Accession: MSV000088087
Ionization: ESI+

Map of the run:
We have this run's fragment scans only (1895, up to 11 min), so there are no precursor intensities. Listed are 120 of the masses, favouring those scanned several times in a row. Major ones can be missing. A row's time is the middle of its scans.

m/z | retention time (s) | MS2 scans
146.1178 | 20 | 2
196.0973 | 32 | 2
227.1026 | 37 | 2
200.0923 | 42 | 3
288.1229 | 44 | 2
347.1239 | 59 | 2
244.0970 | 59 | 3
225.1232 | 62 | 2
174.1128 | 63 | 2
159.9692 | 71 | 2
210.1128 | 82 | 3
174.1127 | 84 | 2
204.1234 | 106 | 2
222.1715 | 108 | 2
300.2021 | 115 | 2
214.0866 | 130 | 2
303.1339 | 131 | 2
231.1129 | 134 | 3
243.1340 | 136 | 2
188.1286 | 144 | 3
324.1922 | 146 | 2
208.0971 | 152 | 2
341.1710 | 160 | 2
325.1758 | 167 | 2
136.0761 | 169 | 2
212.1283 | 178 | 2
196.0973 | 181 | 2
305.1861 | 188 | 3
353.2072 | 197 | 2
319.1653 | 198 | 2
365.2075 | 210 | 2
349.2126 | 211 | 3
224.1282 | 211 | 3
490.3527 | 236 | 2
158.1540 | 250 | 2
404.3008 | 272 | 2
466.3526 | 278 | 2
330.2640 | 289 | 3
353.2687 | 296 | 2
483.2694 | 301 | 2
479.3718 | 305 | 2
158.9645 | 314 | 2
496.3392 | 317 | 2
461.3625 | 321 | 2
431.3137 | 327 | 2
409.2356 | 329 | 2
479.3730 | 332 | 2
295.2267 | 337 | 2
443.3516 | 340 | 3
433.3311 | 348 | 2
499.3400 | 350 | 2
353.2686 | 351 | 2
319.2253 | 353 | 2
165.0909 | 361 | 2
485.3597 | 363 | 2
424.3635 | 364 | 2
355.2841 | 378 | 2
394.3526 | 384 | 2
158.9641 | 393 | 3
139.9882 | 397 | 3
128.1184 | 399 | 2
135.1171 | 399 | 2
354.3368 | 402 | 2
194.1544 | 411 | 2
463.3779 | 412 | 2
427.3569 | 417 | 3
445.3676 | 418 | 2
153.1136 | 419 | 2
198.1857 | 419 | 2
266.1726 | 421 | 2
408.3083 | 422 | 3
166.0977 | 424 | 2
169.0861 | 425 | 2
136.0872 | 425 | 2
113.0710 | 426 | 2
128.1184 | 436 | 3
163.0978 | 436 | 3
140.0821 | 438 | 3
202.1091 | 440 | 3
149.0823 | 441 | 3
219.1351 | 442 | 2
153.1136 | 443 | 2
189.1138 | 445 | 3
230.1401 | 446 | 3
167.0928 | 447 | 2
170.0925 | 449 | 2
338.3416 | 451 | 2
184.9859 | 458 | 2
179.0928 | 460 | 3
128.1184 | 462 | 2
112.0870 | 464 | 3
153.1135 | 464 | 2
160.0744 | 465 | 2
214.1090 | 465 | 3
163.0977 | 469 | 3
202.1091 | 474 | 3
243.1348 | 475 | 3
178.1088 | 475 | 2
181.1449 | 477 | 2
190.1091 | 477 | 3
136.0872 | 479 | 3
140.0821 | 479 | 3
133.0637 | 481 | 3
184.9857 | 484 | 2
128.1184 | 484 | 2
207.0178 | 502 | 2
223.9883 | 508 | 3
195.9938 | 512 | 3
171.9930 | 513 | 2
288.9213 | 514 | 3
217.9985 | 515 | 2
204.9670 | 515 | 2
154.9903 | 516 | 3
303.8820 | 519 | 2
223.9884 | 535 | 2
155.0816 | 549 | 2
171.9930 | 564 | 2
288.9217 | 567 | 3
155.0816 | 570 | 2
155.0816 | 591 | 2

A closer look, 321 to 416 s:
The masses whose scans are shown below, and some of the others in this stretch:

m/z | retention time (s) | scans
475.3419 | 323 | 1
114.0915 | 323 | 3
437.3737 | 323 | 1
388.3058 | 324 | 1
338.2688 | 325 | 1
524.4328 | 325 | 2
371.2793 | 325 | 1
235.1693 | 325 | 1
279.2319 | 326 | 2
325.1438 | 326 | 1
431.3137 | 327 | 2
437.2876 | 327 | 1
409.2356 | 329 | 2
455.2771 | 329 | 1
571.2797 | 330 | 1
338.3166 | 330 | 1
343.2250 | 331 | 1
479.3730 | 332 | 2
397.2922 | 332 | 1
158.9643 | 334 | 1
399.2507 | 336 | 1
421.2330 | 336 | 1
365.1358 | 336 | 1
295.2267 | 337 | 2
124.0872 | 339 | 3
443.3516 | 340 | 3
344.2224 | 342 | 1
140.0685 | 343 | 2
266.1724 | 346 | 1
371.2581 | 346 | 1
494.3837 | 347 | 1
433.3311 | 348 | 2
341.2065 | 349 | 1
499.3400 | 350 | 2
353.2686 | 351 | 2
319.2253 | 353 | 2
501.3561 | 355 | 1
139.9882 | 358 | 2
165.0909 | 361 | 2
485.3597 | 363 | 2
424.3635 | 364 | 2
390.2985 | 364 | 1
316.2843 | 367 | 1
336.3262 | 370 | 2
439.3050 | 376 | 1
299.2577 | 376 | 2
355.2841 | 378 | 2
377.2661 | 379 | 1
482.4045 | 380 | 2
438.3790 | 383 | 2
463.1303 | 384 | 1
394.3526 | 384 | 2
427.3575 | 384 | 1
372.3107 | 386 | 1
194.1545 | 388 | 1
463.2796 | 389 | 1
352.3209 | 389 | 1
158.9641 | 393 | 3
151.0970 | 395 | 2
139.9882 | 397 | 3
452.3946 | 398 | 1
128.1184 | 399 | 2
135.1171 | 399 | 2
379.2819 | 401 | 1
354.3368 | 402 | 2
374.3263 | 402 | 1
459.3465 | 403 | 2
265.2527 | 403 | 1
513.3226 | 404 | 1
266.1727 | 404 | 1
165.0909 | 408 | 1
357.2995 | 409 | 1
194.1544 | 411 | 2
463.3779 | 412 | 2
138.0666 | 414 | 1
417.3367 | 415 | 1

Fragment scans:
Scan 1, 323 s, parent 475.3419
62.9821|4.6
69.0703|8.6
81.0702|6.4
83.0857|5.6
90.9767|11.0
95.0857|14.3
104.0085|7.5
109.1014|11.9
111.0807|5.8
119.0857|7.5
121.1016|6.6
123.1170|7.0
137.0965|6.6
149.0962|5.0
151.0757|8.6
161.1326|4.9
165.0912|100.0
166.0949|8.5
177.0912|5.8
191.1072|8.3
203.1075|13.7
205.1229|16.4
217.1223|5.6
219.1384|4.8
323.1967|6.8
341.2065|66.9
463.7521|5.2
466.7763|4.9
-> Likely formula C29H46O5 ([M+H]+, ion C29H47O5+). Class: Prenol lipids.
Peak assignments:
  69.0703: C5H9+
  81.0702: C6H9+
  83.0857: C6H11+
  95.0857: C7H11+
  109.1014: C8H13+
  111.0807: C7H11O+
  119.0857: C9H11+
  121.1016: C9H13+
  123.1170: C9H15+
  137.0965: C9H13O+
  149.0962: C10H13O+
  151.0757: C9H11O2+
  161.1326: C12H17+
  165.0912: C10H13O2+
  177.0912: C11H13O2+
  191.1072: C12H15O2+
  203.1075: C13H15O2+
  205.1229: C13H17O2+
  217.1223: C14H17O2+
  219.1384: C14H19O2+

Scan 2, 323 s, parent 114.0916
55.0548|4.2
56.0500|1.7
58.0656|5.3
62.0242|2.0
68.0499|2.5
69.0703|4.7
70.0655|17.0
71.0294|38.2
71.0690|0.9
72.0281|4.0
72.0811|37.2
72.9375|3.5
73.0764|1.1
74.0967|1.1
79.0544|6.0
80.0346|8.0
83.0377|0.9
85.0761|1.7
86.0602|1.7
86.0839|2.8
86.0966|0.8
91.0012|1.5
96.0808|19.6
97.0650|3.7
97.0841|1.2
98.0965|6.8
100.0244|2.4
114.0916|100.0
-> Likely formula C6H11NO ([M+H]+, ion C6H12NO+).
Peak assignments:
  55.0548: C4H7+ loss of C2H5NO
  56.0500: C3H6N+ loss of C3H6O
  58.0656: C3H8N+ loss of C3H4O
  68.0499: C4H6N+ loss of C2H6O
  69.0703: C5H9+ loss of CH3NO
  70.0655: C4H8N+ loss of C2H4O
  72.0811: C4H10N+ loss of C2H2O
  79.0544: C6H7+ loss of H2O + NH3
  86.0602: C4H8NO+ loss of C2H4
  96.0808: C6H10N+ loss of H2O
  97.0650: C6H9O+ loss of NH3
  114.0916: C6H12NO+ (precursor)

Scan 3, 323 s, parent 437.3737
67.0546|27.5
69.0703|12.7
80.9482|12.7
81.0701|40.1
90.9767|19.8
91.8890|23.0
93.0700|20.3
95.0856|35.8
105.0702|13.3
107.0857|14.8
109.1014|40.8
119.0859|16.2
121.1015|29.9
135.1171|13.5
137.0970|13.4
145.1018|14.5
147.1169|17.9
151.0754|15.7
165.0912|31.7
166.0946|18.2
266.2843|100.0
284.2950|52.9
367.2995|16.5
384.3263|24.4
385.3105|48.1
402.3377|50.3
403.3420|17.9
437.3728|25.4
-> Ion formula probably C26H49N2O3+.
Peak assignments:
  67.0546: C5H7+
  69.0703: C5H9+
  81.0701: C6H9+
  93.0700: C7H9+
  95.0856: C7H11+
  105.0702: C8H9+
  107.0857: C8H11+
  109.1014: C8H13+
  119.0859: C9H11+
  121.1015: C9H13+
  135.1171: C10H15+
  137.0970: C9H13O+
  145.1018: C11H13+
  147.1169: C11H15+
  151.0754: C9H11O2+
  165.0912: C10H13O2+
  266.2843: C18H36N+
  284.2950: C18H38NO+
  384.3263: C26H42NO+ loss of 2 H2O + NH3
  402.3377: C26H44NO2+ loss of H2O + NH3
  437.3728: C26H49N2O3+ (precursor)

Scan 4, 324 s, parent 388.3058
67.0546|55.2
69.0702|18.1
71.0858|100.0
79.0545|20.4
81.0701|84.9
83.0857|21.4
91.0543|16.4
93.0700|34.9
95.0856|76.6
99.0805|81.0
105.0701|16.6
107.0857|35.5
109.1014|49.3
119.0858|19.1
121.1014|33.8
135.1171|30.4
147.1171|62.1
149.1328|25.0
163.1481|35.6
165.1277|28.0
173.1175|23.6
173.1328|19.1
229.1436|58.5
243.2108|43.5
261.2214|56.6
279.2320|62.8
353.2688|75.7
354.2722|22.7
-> Likely formula C21H38O5 ([M+NH4]+, ion C21H42NO5+).
Peak assignments:
  67.0546: C5H7+
  69.0702: C5H9+
  71.0858: C5H11+
  79.0545: C6H7+
  81.0701: C6H9+
  83.0857: C6H11+
  91.0543: C7H7+
  93.0700: C7H9+
  95.0856: C7H11+
  99.0805: C6H11O+
  105.0701: C8H9+
  107.0857: C8H11+
  109.1014: C8H13+
  119.0858: C9H11+
  121.1014: C9H13+
  135.1171: C10H15+
  147.1171: C11H15+
  149.1328: C11H17+
  163.1481: C12H19+
  165.1277: C11H17O+
  173.1175: C9H17O3+
  173.1328: C13H17+
  229.1436: C12H21O4+
  243.2108: C18H27+
  261.2214: C18H29O+
  279.2320: C18H31O2+
  353.2688: C21H37O4+ loss of H2O + NH3

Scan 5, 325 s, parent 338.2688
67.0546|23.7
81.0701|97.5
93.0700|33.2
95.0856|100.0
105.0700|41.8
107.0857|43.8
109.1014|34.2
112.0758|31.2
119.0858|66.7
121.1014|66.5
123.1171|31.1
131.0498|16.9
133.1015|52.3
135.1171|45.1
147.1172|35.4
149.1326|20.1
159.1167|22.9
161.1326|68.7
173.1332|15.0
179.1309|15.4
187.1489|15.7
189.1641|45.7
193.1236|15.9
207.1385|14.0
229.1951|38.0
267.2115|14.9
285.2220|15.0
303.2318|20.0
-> Ion formula C20H36NO3+; adduct and structure open.
Peak assignments:
  67.0546: C5H7+
  81.0701: C6H9+
  93.0700: C7H9+
  95.0856: C7H11+
  105.0700: C8H9+
  107.0857: C8H11+
  109.1014: C8H13+
  119.0858: C9H11+
  121.1014: C9H13+
  123.1171: C9H15+
  131.0498: C9H7O+
  133.1015: C10H13+
  135.1171: C10H15+
  147.1172: C11H15+
  149.1326: C11H17+
  159.1167: C12H15+
  161.1326: C12H17+
  173.1332: C13H17+
  179.1309: C11H17NO+•
  189.1641: C14H21+
  207.1385: C13H19O2+
  229.1951: C17H25+
  267.2115: C20H27+
  285.2220: C20H29O+ loss of 2 H2O + NH3
  303.2318: C20H31O2+ loss of H2O + NH3

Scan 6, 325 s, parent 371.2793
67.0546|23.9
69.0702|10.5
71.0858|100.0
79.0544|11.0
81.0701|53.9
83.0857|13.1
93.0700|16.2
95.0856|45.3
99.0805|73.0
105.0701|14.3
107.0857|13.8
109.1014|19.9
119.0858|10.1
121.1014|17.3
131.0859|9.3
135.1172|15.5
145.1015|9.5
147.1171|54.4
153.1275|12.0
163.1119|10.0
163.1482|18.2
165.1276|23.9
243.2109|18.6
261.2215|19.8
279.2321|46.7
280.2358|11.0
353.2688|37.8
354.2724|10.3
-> Elutes with scan 4, and the two masses fit one molecule, C21H38O5, as [M+NH4]+ there and [M+H]+ here. Probably MG 18:2;O, C21H38O5, as [M+H]+.
Peak assignments:
  67.0546: C5H7+
  69.0702: C5H9+
  71.0858: C5H11+
  79.0544: C6H7+
  81.0701: C6H9+
  83.0857: C6H11+
  93.0700: C7H9+
  95.0856: C7H11+
  99.0805: C6H11O+
  105.0701: C8H9+
  107.0857: C8H11+
  109.1014: C8H13+
  119.0858: C9H11+
  121.1014: C9H13+
  131.0859: C10H11+
  135.1172: C10H15+
  145.1015: C11H13+
  147.1171: C11H15+
  153.1275: C10H17O+
  163.1119: C11H15O+
  163.1482: C12H19+
  165.1276: C11H17O+
  243.2109: C18H27+
  261.2215: C18H29O+
  279.2321: C18H31O2+ loss of C3H8O3
  353.2688: C21H37O4+ loss of H2O

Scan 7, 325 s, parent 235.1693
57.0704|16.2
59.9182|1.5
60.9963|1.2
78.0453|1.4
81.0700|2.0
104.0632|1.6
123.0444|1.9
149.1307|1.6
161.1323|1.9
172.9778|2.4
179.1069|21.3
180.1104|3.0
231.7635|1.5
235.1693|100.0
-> Likely 3,5-Ditert-butyl-4-hydroxybenzaldehyde, CC(C)(C)c1cc(C=O)cc(C(C)(C)C)c1O (C15H22O2, [M+H]+).
Peak assignments:
  57.0704: C4H9+ (*C(C)(C)C)
  81.0700: C6H9+
  123.0444: C7H7O2+
  161.1323: C12H17+ loss of C3H6O2
  179.1069: C11H15O2+ (*c1cc(C=O)cc(C(C)(C)C)c1O)
  235.1693: C15H23O2+ (precursor)
Candidates for C15H22O2 [M+H]+, with the chance of each:
  3,5-Ditert-butyl-4-hydroxybenzaldehyde, CC(C)(C)c1cc(C=O)cc(C(C)(C)C)c1O, p=85%
  3,5-Di-tert-butylsalicylaldehyde, CC(C)(C)c1cc(C=O)c(O)c(C(C)(C)C)c1, p=6%
  something else, p=9%

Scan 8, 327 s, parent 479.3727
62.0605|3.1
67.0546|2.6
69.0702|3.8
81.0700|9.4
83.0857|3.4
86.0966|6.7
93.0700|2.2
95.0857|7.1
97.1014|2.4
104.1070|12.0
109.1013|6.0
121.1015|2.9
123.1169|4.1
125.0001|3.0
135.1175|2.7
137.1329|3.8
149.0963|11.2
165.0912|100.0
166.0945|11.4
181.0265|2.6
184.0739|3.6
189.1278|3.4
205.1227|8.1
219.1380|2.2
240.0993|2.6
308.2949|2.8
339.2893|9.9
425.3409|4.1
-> [M+H]+ of C29H50O5; a weak lead is Cc1c(C)c2c(c(C)c1O)CCC(C)(CCCC(C)CCCC(C)(O)CCC(O)C(C)(C)O)O2 or something close to it.
Peak assignments:
  81.0700: C6H9+
  95.0857: C7H11+
  109.1013: C8H13+
  123.1169: C9H15+
  149.0963: C10H13O+
  165.0912: C10H13O2+
  205.1227: C13H17O2+
  339.2893: C21H39O3+
  425.3409: C29H45O2+ loss of 3 H2O
Candidates for C29H50O5 [M+H]+, with the chance of each:
  Cc1c(C)c2c(c(C)c1O)CCC(C)(CCCC(C)CCCC(C)(O)CCC(O)C(C)(C)O)O2, p=33%
  Cc1c(C)c2c(c(C)c1O)CCC(C)(CCCC(CO)CCCC(CO)CCCC(C)CO)O2, p=10%
  CCC(O)C(O)CCC(C)(O)CCCC(C)CCCC1(C)CCc2c(C)c(O)c(C)c(C)c2O1, p=6%
  something else, p=51%

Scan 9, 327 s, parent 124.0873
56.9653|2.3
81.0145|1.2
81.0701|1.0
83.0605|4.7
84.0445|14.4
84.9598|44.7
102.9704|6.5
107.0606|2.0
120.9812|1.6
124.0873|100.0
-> Ion formula probably C6H10N3+. The call may need more than this one scan.

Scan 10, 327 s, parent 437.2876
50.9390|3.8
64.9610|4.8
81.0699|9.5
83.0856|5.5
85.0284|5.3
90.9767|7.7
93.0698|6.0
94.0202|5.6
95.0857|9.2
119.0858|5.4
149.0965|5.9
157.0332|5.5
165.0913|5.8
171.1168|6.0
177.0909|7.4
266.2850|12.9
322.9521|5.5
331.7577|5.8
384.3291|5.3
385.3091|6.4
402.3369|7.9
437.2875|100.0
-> Ion formula probably C23H42NaO6+. This ion alone may not settle the call.

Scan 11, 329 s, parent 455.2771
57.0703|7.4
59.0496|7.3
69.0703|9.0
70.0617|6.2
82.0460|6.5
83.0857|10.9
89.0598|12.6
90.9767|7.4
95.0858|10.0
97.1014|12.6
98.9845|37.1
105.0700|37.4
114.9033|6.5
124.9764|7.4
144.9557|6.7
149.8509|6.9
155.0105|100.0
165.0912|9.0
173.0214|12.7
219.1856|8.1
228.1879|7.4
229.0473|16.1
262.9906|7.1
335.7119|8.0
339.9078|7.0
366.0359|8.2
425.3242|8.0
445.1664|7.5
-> Ion formula probably C21H44O8P+.
Peak assignments:
  57.0703: C4H9+
  59.0496: C3H7O+
  69.0703: C5H9+
  83.0857: C6H11+
  89.0598: C4H9O2+
  95.0858: C7H11+
  97.1014: C7H13+
  98.9845: H4O4P+
  105.0700: C8H9+
  155.0105: C3H8O5P+
  165.0912: C10H13O2+
  173.0214: C3H10O6P+
  229.0473: C6H14O7P+

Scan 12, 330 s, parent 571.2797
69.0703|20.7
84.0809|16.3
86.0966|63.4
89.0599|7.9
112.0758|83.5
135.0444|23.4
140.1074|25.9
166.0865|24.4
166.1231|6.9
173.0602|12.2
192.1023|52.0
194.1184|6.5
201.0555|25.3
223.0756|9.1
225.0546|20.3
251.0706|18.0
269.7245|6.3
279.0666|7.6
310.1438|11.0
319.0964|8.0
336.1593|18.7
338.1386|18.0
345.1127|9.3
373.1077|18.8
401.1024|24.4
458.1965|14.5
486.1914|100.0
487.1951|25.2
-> Likely formula C34H38N2O6 ([M+H]+, ion C34H39N2O6+).
Peak assignments:
  69.0703: C5H9+
  84.0809: C5H10N+
  86.0966: C5H12N+
  112.0758: C6H10NO+
  135.0444: C8H7O2+
  140.1074: C8H14NO+
  166.0865: C9H12NO2+
  166.1231: C10H16NO+
  173.0602: C11H9O2+
  192.1023: C11H14NO2+
  194.1184: C11H16NO2+
  201.0555: C12H9O3+
  223.0756: C15H11O2+
  225.0546: C14H9O3+
  251.0706: C16H11O3+
  279.0666: C17H11O4+
  310.1438: C19H20NO3+
  319.0964: C20H15O4+
  336.1593: C21H22NO3+
  338.1386: C20H20NO4+
  345.1127: C22H17O4+
  373.1077: C23H17O5+
  401.1024: C24H17O6+
  458.1965: C28H28NO5+
  486.1914: C29H28NO6+ loss of C5H11N
Candidates for C34H38N2O6 [M+H]+, with the chance of each:
  O=C(C1C=CC(c2ccc3c(c2)OCO3)C(C=Cc2ccc3c(c2)OCO3)C1C(=O)N1CCCCC1)N1CCCCC1, p=14%
  O=C(C1C=CC(c2ccc3c(c2)OCO3)C(C(=O)N2CCCCC2)C1C=Cc1ccc2c(c1)OCO2)N1CCCCC1, p=5%
  O=C(C=CC1C(C(=O)N2CCCCC2)C(C=Cc2ccc3c(c2)OCO3)C1c1ccc2c(c1)OCO2)N1CCCCC1, p=3%
  O=C(C=CC1C(C(=O)N2CCCCC2)C=CC(c2ccc3c(c2)OCO3)C1c1ccc2c(c1)OCO2)N1CCCCC1, p=3%
  something else, p=75%

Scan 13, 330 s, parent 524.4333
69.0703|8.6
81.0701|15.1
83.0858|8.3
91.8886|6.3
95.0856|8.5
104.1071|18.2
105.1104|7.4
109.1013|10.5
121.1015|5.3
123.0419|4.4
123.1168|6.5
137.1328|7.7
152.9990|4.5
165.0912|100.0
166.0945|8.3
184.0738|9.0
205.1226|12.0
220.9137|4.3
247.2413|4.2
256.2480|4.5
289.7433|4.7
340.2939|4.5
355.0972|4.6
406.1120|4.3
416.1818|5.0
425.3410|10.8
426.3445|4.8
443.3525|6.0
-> Likely formula C31H54O5 ([M+NH4]+, ion C31H58NO5+).
Peak assignments:
  69.0703: C5H9+
  81.0701: C6H9+
  83.0858: C6H11+
  95.0856: C7H11+
  109.1013: C8H13+
  121.1015: C9H13+
  123.1168: C9H15+
  137.1328: C10H17+
  165.0912: C10H13O2+
  205.1226: C13H17O2+
  425.3410: C29H45O2+
  443.3525: C29H47O3+

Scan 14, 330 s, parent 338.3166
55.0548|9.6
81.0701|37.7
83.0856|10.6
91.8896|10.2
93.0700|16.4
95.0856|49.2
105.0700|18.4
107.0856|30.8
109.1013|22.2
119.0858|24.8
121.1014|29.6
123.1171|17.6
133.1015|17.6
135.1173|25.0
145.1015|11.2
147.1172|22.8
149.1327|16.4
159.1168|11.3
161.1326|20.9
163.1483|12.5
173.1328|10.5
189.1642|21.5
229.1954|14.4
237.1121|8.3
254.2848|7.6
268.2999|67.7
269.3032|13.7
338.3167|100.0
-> Small ions: 163.1483 C12H19+, 149.1327 C11H17+, 135.1173 C10H15+, 133.1015 C10H13+, 123.1171 C9H15+, 121.1014 C9H13+, 119.0858 C9H11+, 109.1013 C8H13+, 107.0856 C8H11+, 105.0700 C8H9+, 95.0856 C7H11+, 93.0700 C7H9+, 83.0856 C6H11+, 81.0701 C6H9+, 55.0548 C4H7+. Tentative formulas, best first: C20H40N3O+, score 0.45.

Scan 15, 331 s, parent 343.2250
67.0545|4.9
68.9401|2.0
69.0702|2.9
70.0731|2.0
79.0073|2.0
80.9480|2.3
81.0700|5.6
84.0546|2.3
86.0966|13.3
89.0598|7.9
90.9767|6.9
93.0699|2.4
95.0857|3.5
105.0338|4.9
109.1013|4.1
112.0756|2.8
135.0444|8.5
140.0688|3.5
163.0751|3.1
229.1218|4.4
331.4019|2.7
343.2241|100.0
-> Small ions: 112.0756 C6H10NO+, 109.1013 C8H13+, 95.0857 C7H11+, 93.0699 C7H9+, 89.0598 C4H9O2+, 86.0966 C5H12N+, 81.0700 C6H9+, 69.0702 C5H9+, 67.0545 C5H7+. Possible markers: 89.0598 (polyethylene glycol unit), 86.0966 (leucine or isoleucine immonium).

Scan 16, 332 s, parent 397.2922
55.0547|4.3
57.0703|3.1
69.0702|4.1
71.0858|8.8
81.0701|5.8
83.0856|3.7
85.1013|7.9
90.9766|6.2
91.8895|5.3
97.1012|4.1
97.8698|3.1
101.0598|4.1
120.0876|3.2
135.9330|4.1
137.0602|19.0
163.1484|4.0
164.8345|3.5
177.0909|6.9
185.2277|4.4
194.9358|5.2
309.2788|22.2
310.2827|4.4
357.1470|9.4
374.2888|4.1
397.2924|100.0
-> Probably MG 18:0;O, C21H42O5, as [M+Na]+. This ion alone may not settle the call.
Peak assignments:
  55.0547: C4H7+
  57.0703: C4H9+
  69.0702: C5H9+
  71.0858: C5H11+
  81.0701: C6H9+
  83.0856: C6H11+
  85.1013: C6H13+
  97.1012: C7H13+
  101.0598: C5H9O2+
  137.0602: C8H9O2+
  163.1484: C12H19+
  309.2788: C20H37O2+
  397.2924: C21H42NaO5+ (precursor)

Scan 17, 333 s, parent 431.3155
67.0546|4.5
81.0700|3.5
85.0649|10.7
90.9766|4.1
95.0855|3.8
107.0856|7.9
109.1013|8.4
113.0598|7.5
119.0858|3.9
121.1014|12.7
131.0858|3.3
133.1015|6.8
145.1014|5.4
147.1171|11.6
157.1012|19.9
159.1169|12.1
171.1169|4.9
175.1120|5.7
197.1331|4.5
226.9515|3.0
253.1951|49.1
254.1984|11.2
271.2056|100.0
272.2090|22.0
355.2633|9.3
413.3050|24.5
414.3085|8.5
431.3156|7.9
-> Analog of diosgenin (CC1CCC2(OC1)OC1CC3C4CC=C5CC(O)CCC5(C)C4CCC3(C)C1C2C); mass difference +15.9949, +O. (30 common, 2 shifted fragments) So [M+H]+ of C27H42O4. Reads as an extra oxygen (hydroxylated or oxidized form). The link is tentative.
Peak assignments:
  81.0700: C6H9+
  95.0855: C7H11+
  107.0856: C8H11+
  109.1013: C8H13+
  119.0858: C9H11+
  121.1014: C9H13+
  131.0858: C10H11+
  133.1015: C10H13+
  145.1014: C11H13+
  147.1171: C11H15+
  157.1012: C12H13+
  159.1169: C12H15+
  171.1169: C13H15+
  175.1120: C12H15O+
  197.1331: C15H17+
  253.1951: C19H25+
  271.2056: C19H27O+
  431.3156: C27H43O4+ (precursor)

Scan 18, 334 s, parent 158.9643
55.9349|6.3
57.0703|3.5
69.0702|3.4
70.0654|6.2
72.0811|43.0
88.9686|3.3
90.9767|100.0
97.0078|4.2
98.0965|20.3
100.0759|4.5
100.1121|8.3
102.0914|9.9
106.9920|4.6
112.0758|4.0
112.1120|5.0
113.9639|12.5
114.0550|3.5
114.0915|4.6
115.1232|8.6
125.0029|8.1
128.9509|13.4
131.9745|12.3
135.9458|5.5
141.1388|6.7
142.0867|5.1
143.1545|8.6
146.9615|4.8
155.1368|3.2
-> Likely salt cluster ion. This scan alone may not settle the call.

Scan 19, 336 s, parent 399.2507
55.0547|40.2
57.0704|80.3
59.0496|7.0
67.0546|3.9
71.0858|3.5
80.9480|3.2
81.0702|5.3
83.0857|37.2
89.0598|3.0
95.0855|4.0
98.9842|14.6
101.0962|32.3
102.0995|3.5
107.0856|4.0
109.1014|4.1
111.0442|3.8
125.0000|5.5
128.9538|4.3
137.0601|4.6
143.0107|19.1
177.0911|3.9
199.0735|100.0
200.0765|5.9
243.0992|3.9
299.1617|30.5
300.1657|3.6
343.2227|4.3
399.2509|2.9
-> Best structure, with high confidence: Tri(butoxyethyl)phosphate, CCCCOCCOP(=O)(OCCOCCCC)OCCOCCCC (C18H39O7P, [M+H]+). Class: Organic phosphoric acids and derivatives.
Peak assignments:
  55.0547: C4H7+
  57.0704: C4H9+ (*CCCC)
  59.0496: C3H7O+
  81.0702: C6H9+
  83.0857: C6H11+
  95.0855: C7H11+
  98.9842: H4O4P+
  101.0962: C6H13O+ (*CCOCCCC)
  107.0856: C8H11+
  109.1014: C8H13+
  125.0000: C2H6O4P+
  137.0601: C8H9O2+
  143.0107: C2H8O5P+
  199.0735: C6H16O5P+
  299.1617: C12H28O6P+ (*OP(=O)(OCCOCCCC)OCCOCCCC)
  399.2509: C18H40O7P+ (precursor)
Candidates for C18H39O7P [M+H]+, with the chance of each:
  Tri(butoxyethyl)phosphate, CCCCOCCOP(=O)(OCCOCCCC)OCCOCCCC, p=95%
  something else, p=5%

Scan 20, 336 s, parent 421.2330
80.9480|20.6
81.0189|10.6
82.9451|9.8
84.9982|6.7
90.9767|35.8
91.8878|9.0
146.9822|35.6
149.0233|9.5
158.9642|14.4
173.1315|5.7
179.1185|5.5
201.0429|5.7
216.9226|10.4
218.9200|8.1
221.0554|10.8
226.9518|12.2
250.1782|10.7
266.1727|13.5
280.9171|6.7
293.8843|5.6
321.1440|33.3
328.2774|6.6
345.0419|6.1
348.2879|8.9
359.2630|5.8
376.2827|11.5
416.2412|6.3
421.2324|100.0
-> Comes out with scan 19, and together they fit one molecule, C18H39O7P, as [M+H]+ there and [M+Na]+ here. So this ion is probably C18H39NaO7P+.

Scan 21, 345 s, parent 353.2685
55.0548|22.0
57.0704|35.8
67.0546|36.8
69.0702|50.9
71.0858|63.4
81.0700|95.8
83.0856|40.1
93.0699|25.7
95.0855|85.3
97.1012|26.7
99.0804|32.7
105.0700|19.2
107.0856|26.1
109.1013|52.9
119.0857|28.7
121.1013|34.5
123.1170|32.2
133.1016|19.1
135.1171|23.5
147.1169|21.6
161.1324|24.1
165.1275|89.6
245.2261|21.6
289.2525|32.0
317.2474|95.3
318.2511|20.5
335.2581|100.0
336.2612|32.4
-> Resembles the [M+H]+ spectrum of FA 18:2;O (m/z 297.2424); the precursor differs by +C3H4O. (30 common, 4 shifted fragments) Formula C21H36O4, [M+H]+. The formula is firmer than the structure.
Peak assignments:
  55.0548: C4H7+
  57.0704: C4H9+
  67.0546: C5H7+
  69.0702: C5H9+
  71.0858: C5H11+
  81.0700: C6H9+
  83.0856: C6H11+
  93.0699: C7H9+
  95.0855: C7H11+
  97.1012: C7H13+
  99.0804: C6H11O+
  105.0700: C8H9+
  107.0856: C8H11+
  109.1013: C8H13+
  119.0857: C9H11+
  121.1013: C9H13+
  123.1170: C9H15+
  133.1016: C10H13+
  135.1171: C10H15+
  147.1169: C11H15+
  161.1324: C12H17+
  165.1275: C11H17O+
  289.2525: C20H33O+ loss of CH2O2 + H2O
  317.2474: C21H33O2+ loss of 2 H2O
  335.2581: C21H35O3+ loss of H2O

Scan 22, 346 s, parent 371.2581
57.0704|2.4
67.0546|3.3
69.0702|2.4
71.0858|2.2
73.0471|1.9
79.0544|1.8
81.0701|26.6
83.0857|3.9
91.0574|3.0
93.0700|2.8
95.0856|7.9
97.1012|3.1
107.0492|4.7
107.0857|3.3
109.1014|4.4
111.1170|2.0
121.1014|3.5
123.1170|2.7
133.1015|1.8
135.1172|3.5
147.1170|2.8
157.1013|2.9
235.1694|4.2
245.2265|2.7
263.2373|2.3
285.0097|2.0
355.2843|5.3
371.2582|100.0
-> Ion formula C24H35O3+; adduct and structure open.
Peak assignments:
  57.0704: C4H9+
  67.0546: C5H7+
  69.0702: C5H9+
  71.0858: C5H11+
  79.0544: C6H7+
  81.0701: C6H9+
  83.0857: C6H11+
  93.0700: C7H9+
  95.0856: C7H11+
  97.1012: C7H13+
  107.0492: C7H7O+
  107.0857: C8H11+
  109.1014: C8H13+
  111.1170: C8H15+
  121.1014: C9H13+
  123.1170: C9H15+
  133.1015: C10H13+
  135.1172: C10H15+
  147.1170: C11H15+
  157.1013: C12H13+
  235.1694: C15H23O2+
  245.2265: C18H29+
  263.2373: C18H31O+
  371.2582: C24H35O3+ (precursor)

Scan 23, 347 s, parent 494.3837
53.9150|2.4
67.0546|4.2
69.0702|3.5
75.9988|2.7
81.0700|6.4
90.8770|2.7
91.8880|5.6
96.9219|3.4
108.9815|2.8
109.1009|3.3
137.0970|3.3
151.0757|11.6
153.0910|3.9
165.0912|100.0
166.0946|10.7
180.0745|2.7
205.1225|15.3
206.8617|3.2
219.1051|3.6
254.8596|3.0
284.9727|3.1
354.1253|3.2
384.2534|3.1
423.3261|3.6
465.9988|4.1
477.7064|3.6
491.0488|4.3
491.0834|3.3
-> Likely formula C29H48O5 ([M+NH4]+, ion C29H52NO5+).
Peak assignments:
  67.0546: C5H7+
  81.0700: C6H9+
  151.0757: C9H11O2+
  165.0912: C10H13O2+
  205.1225: C13H17O2+
Candidates for C29H48O5 [M+NH4]+, with the chance of each:
  Cc1c(C)c2c(c(C)c1O)CCC(C)(CCCC(C)CCCC(C)(O)CCCC(C)C(=O)O)O2 (in silico), p=16%
  something else, p=84%

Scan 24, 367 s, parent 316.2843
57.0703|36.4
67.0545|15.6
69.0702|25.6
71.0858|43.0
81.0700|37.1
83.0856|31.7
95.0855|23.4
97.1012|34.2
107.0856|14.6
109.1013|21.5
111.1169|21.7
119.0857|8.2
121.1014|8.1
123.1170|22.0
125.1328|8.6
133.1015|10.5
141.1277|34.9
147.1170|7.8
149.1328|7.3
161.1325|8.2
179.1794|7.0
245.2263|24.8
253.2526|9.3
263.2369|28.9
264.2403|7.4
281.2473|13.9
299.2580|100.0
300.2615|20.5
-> Level 3: related to the [M+NH4]+ ion of Nephromopsic acid, CCCCCCCCCCCCCC1OC(=O)C(C)C1C(=O)O, with -CO (-27.9949 Da). 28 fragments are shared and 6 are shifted. That gives C18H34O3 ([M+NH4]+). Treat the relationship as a lead only.
Peak assignments:
  57.0703: C4H9+
  67.0545: C5H7+
  69.0702: C5H9+
  71.0858: C5H11+
  81.0700: C6H9+
  83.0856: C6H11+
  95.0855: C7H11+
  97.1012: C7H13+
  107.0856: C8H11+
  109.1013: C8H13+
  111.1169: C8H15+
  119.0857: C9H11+
  121.1014: C9H13+
  123.1170: C9H15+
  133.1015: C10H13+
  147.1170: C11H15+
  149.1328: C11H17+
  161.1325: C12H17+
  245.2263: C18H29+
  253.2526: C17H33O+ loss of CH5NO2
  263.2369: C18H31O+ loss of 2 H2O + NH3
  281.2473: C18H33O2+ loss of H2O + NH3
  299.2580: C18H35O3+ loss of NH3

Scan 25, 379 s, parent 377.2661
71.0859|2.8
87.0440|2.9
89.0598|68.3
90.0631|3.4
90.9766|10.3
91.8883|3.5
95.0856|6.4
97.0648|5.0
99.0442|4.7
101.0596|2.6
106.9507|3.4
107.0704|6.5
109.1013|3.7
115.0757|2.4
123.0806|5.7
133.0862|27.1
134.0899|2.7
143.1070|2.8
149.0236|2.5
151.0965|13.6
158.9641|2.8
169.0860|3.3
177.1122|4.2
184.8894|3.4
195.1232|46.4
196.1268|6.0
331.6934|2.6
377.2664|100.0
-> Ion formula C21H38NaO4+; adduct and structure open. This ion alone may not settle the call.
Peak assignments:
  71.0859: C5H11+
  87.0440: C4H7O2+
  95.0856: C7H11+
  97.0648: C6H9O+
  99.0442: C5H7O2+
  107.0704: C4H11O3+
  109.1013: C8H13+
  123.0806: C8H11O+
  143.1070: C8H15O2+
  151.0965: C6H15O4+
  169.0860: C9H13O3+
  377.2664: C21H38NaO4+ (precursor)

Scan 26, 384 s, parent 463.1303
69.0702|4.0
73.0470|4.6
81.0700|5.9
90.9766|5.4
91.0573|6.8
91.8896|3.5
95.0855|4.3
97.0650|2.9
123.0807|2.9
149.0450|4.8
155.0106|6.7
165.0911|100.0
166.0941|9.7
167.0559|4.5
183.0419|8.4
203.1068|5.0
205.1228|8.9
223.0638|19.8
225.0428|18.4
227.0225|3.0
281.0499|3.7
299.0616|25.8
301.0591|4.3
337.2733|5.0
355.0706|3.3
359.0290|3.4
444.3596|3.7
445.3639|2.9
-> Likely siloxane background ion.

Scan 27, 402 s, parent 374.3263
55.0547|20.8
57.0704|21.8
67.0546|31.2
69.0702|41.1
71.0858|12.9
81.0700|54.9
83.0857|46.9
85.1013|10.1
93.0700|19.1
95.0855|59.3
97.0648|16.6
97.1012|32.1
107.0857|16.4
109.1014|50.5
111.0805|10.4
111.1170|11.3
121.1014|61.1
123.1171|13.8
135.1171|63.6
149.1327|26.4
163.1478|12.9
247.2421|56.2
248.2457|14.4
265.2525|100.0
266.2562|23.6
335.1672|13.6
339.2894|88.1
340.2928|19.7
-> C21H40O4, [M+NH4]+: MG 18:1 or an isomer (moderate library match). Double-bond position and branching are not determined.
Peak assignments:
  71.0858: C5H11+
  81.0700: C6H9+
  83.0857: C6H11+
  85.1013: C6H13+
  93.0700: C7H9+
  95.0855: C7H11+
  97.0648: C6H9O+
  97.1012: C7H13+
  107.0857: C8H11+
  109.1014: C8H13+
  111.0805: C7H11O+
  111.1170: C8H15+
  121.1014: C9H13+
  123.1171: C9H15+
  135.1171: C10H15+
  149.1327: C11H17+
  163.1478: C12H19+
  247.2421: C18H31+
  265.2525: C18H33O+
  339.2894: C21H39O3+ loss of H2O + NH3

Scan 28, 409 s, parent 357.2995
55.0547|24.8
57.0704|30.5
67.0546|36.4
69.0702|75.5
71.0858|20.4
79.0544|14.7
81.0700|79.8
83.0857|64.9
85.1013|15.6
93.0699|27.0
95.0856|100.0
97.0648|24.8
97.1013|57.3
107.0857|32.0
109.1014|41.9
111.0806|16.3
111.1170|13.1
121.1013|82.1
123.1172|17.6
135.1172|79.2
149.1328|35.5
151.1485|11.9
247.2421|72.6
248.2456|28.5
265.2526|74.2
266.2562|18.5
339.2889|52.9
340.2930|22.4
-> Lipid MG 18:1 (C21H40O4, [M+H]+); chains and positions are not fixed.
Peak assignments:
  55.0547: C4H7+
  57.0704: C4H9+
  67.0546: C5H7+
  69.0702: C5H9+
  71.0858: C5H11+
  79.0544: C6H7+
  81.0700: C6H9+
  83.0857: C6H11+
  85.1013: C6H13+
  93.0699: C7H9+
  95.0856: C7H11+
  97.0648: C6H9O+
  97.1013: C7H13+
  107.0857: C8H11+
  109.1014: C8H13+
  111.0806: C7H11O+
  111.1170: C8H15+
  121.1013: C9H13+
  123.1172: C9H15+
  135.1172: C10H15+
  149.1328: C11H17+
  151.1485: C11H19+
  247.2421: C18H31+
  265.2526: C18H33O+ loss of C3H8O3
  339.2889: C21H39O3+ loss of H2O

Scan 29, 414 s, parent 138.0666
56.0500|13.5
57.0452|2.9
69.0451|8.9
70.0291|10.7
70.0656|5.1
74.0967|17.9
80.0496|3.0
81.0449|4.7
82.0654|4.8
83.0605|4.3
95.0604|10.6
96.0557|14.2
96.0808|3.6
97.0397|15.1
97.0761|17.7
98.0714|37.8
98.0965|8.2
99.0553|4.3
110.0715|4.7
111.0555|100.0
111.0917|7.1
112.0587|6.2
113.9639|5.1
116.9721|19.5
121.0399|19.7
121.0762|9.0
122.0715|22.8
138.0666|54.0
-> Ion formula C6H8N3O+; adduct and structure open.
Peak assignments:
  56.0500: C3H6N+ loss of C3H2N2O
  69.0451: C3H5N2+ loss of C3H3NO
  70.0291: C3H4NO+ loss of C3H4N2
  70.0656: C4H8N+ loss of C2N2O
  81.0449: C4H5N2+ loss of C2H3NO
  82.0654: C5H8N+ loss of CN2O
  83.0605: C4H7N2+ loss of C2HNO
  95.0604: C5H7N2+ loss of HNCO
  96.0557: C4H6N3+ loss of C2H2O
  97.0397: C4H5N2O+ loss of C2H3N
  99.0553: C4H7N2O+ loss of C2HN
  110.0715: C5H8N3+ loss of CO
  111.0555: C5H7N2O+ loss of HCN
  121.0399: C6H5N2O+ loss of NH3
  138.0666: C6H8N3O+ (precursor)

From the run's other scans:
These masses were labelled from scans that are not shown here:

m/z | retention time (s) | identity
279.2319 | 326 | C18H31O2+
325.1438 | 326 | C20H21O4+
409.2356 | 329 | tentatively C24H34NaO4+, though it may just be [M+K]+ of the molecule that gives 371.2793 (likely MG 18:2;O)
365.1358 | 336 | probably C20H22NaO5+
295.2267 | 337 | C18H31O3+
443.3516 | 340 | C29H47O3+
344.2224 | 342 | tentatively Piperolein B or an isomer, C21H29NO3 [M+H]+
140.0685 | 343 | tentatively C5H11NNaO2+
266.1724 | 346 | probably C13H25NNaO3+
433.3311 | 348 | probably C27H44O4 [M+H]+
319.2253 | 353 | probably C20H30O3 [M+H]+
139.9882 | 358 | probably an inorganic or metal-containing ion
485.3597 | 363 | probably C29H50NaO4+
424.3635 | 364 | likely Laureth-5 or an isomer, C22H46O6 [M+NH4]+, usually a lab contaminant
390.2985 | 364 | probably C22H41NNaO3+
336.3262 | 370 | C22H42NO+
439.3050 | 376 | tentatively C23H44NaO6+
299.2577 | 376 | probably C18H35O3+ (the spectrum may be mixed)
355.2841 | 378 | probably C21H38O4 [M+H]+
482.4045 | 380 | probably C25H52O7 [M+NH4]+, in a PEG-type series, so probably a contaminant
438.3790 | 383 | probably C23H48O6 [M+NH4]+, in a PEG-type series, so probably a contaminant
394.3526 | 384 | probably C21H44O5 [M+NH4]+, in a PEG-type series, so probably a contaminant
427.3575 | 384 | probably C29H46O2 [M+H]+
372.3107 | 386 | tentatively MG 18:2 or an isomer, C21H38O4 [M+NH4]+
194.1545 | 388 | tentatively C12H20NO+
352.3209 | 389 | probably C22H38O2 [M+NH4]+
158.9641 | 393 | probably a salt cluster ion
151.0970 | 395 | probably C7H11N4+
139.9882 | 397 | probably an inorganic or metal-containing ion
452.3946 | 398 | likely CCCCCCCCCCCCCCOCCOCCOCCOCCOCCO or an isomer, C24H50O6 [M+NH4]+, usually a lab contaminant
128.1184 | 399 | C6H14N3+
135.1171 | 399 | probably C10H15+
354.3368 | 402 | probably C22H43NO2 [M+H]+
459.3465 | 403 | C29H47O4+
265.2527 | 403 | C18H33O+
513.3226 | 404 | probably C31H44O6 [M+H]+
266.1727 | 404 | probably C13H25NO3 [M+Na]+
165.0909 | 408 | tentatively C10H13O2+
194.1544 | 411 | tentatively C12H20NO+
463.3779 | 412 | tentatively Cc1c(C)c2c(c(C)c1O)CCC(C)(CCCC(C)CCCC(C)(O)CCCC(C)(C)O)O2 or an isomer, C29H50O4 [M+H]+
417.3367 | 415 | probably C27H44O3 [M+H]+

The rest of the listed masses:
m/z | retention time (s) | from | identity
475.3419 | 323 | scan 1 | probably C29H46O5 [M+H]+
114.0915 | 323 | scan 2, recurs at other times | probably C6H11NO [M+H]+ (perhaps background, or a peak's tail)
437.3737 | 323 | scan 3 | tentatively C26H49N2O3+
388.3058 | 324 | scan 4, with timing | probably [M+NH4]+ of the molecule that gives 371.2793 (likely MG 18:2;O)
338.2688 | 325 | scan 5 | C20H36NO3+
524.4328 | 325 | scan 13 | probably C31H54O5 [M+NH4]+
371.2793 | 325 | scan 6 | likely MG 18:2;O, C21H38O5 [M+H]+
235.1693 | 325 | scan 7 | likely 3,5-Ditert-butyl-4-hydroxybenzaldehyde, C15H22O2 [M+H]+, usually a lab contaminant
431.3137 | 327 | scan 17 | probably C27H42O4 [M+H]+
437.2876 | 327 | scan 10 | tentatively C23H42NaO6+
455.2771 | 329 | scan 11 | tentatively C21H44O8P+
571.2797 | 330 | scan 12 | probably C34H38N2O6 [M+H]+
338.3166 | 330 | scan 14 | no label
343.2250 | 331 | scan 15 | no label
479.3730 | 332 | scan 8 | tentatively Cc1c(C)c2c(c(C)c1O)CCC(C)(CCCC(C)CCCC(C)(O)CCC(O)C(C)(C)O)O2 or an isomer, C29H50O5 [M+H]+
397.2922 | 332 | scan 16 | likely MG 18:0;O, C21H42O5 [M+Na]+
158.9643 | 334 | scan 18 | probably a salt cluster ion
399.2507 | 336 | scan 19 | Tri(butoxyethyl)phosphate, C18H39O7P [M+H]+, usually a lab contaminant
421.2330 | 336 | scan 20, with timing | probably [M+Na]+ of the molecule that gives 399.2507 (Tri(butoxyethyl)phosphate), usually a lab contaminant
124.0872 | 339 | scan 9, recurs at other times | tentatively C6H10N3+ (perhaps background, or a peak's tail)
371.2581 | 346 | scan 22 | C24H35O3+
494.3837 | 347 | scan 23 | probably C29H48O5 [M+NH4]+
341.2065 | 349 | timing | probably [M+Na]+ of the molecule that gives 319.2253 (C20H30O3)
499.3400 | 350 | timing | probably [M+Na]+ of the molecule that gives 494.3837 (C29H48O5)
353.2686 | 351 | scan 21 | probably C21H36O4 [M+H]+
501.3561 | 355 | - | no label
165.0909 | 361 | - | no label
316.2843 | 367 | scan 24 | probably C18H34O3 [M+NH4]+
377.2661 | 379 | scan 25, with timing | probably [M+Na]+ of the molecule that gives 355.2841 (C21H38O4)
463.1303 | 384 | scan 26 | probably a siloxane background ion
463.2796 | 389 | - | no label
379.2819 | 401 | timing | probably [M+Na]+ of the molecule that gives 374.3263 (tentatively MG 18:1 or an isomer)
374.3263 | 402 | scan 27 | tentatively MG 18:1 or an isomer, C21H40O4 [M+NH4]+
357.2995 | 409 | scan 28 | MG 18:1, C21H40O4 [M+H]+
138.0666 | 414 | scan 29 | C6H8N3O+

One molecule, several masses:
- At 325 s, 2 masses probably come from one molecule, likely MG 18:2;O (C21H38O5): 371.2793 [M+H]+ and 388.3058 [M+NH4]+.
- At 336 s, 2 masses probably come from one molecule, Tri(butoxyethyl)phosphate (C18H39O7P), usually a lab contaminant: 399.2507 [M+H]+ and 421.2330 [M+Na]+.
- At 347 s, 2 masses probably come from one molecule, C29H48O5: 494.3837 [M+NH4]+ and 499.3400 [M+Na]+.
- At 353 s, 2 masses probably come from one molecule, C20H30O3: 319.2253 [M+H]+ and 341.2065 [M+Na]+.
- At 378 s, 2 masses probably come from one molecule, C21H38O4: 355.2841 [M+H]+ and 377.2661 [M+Na]+.
- At 402 s, 2 masses probably come from one molecule, tentatively MG 18:1 or an isomer (C21H40O4): 374.3263 [M+NH4]+ and 379.2819 [M+Na]+.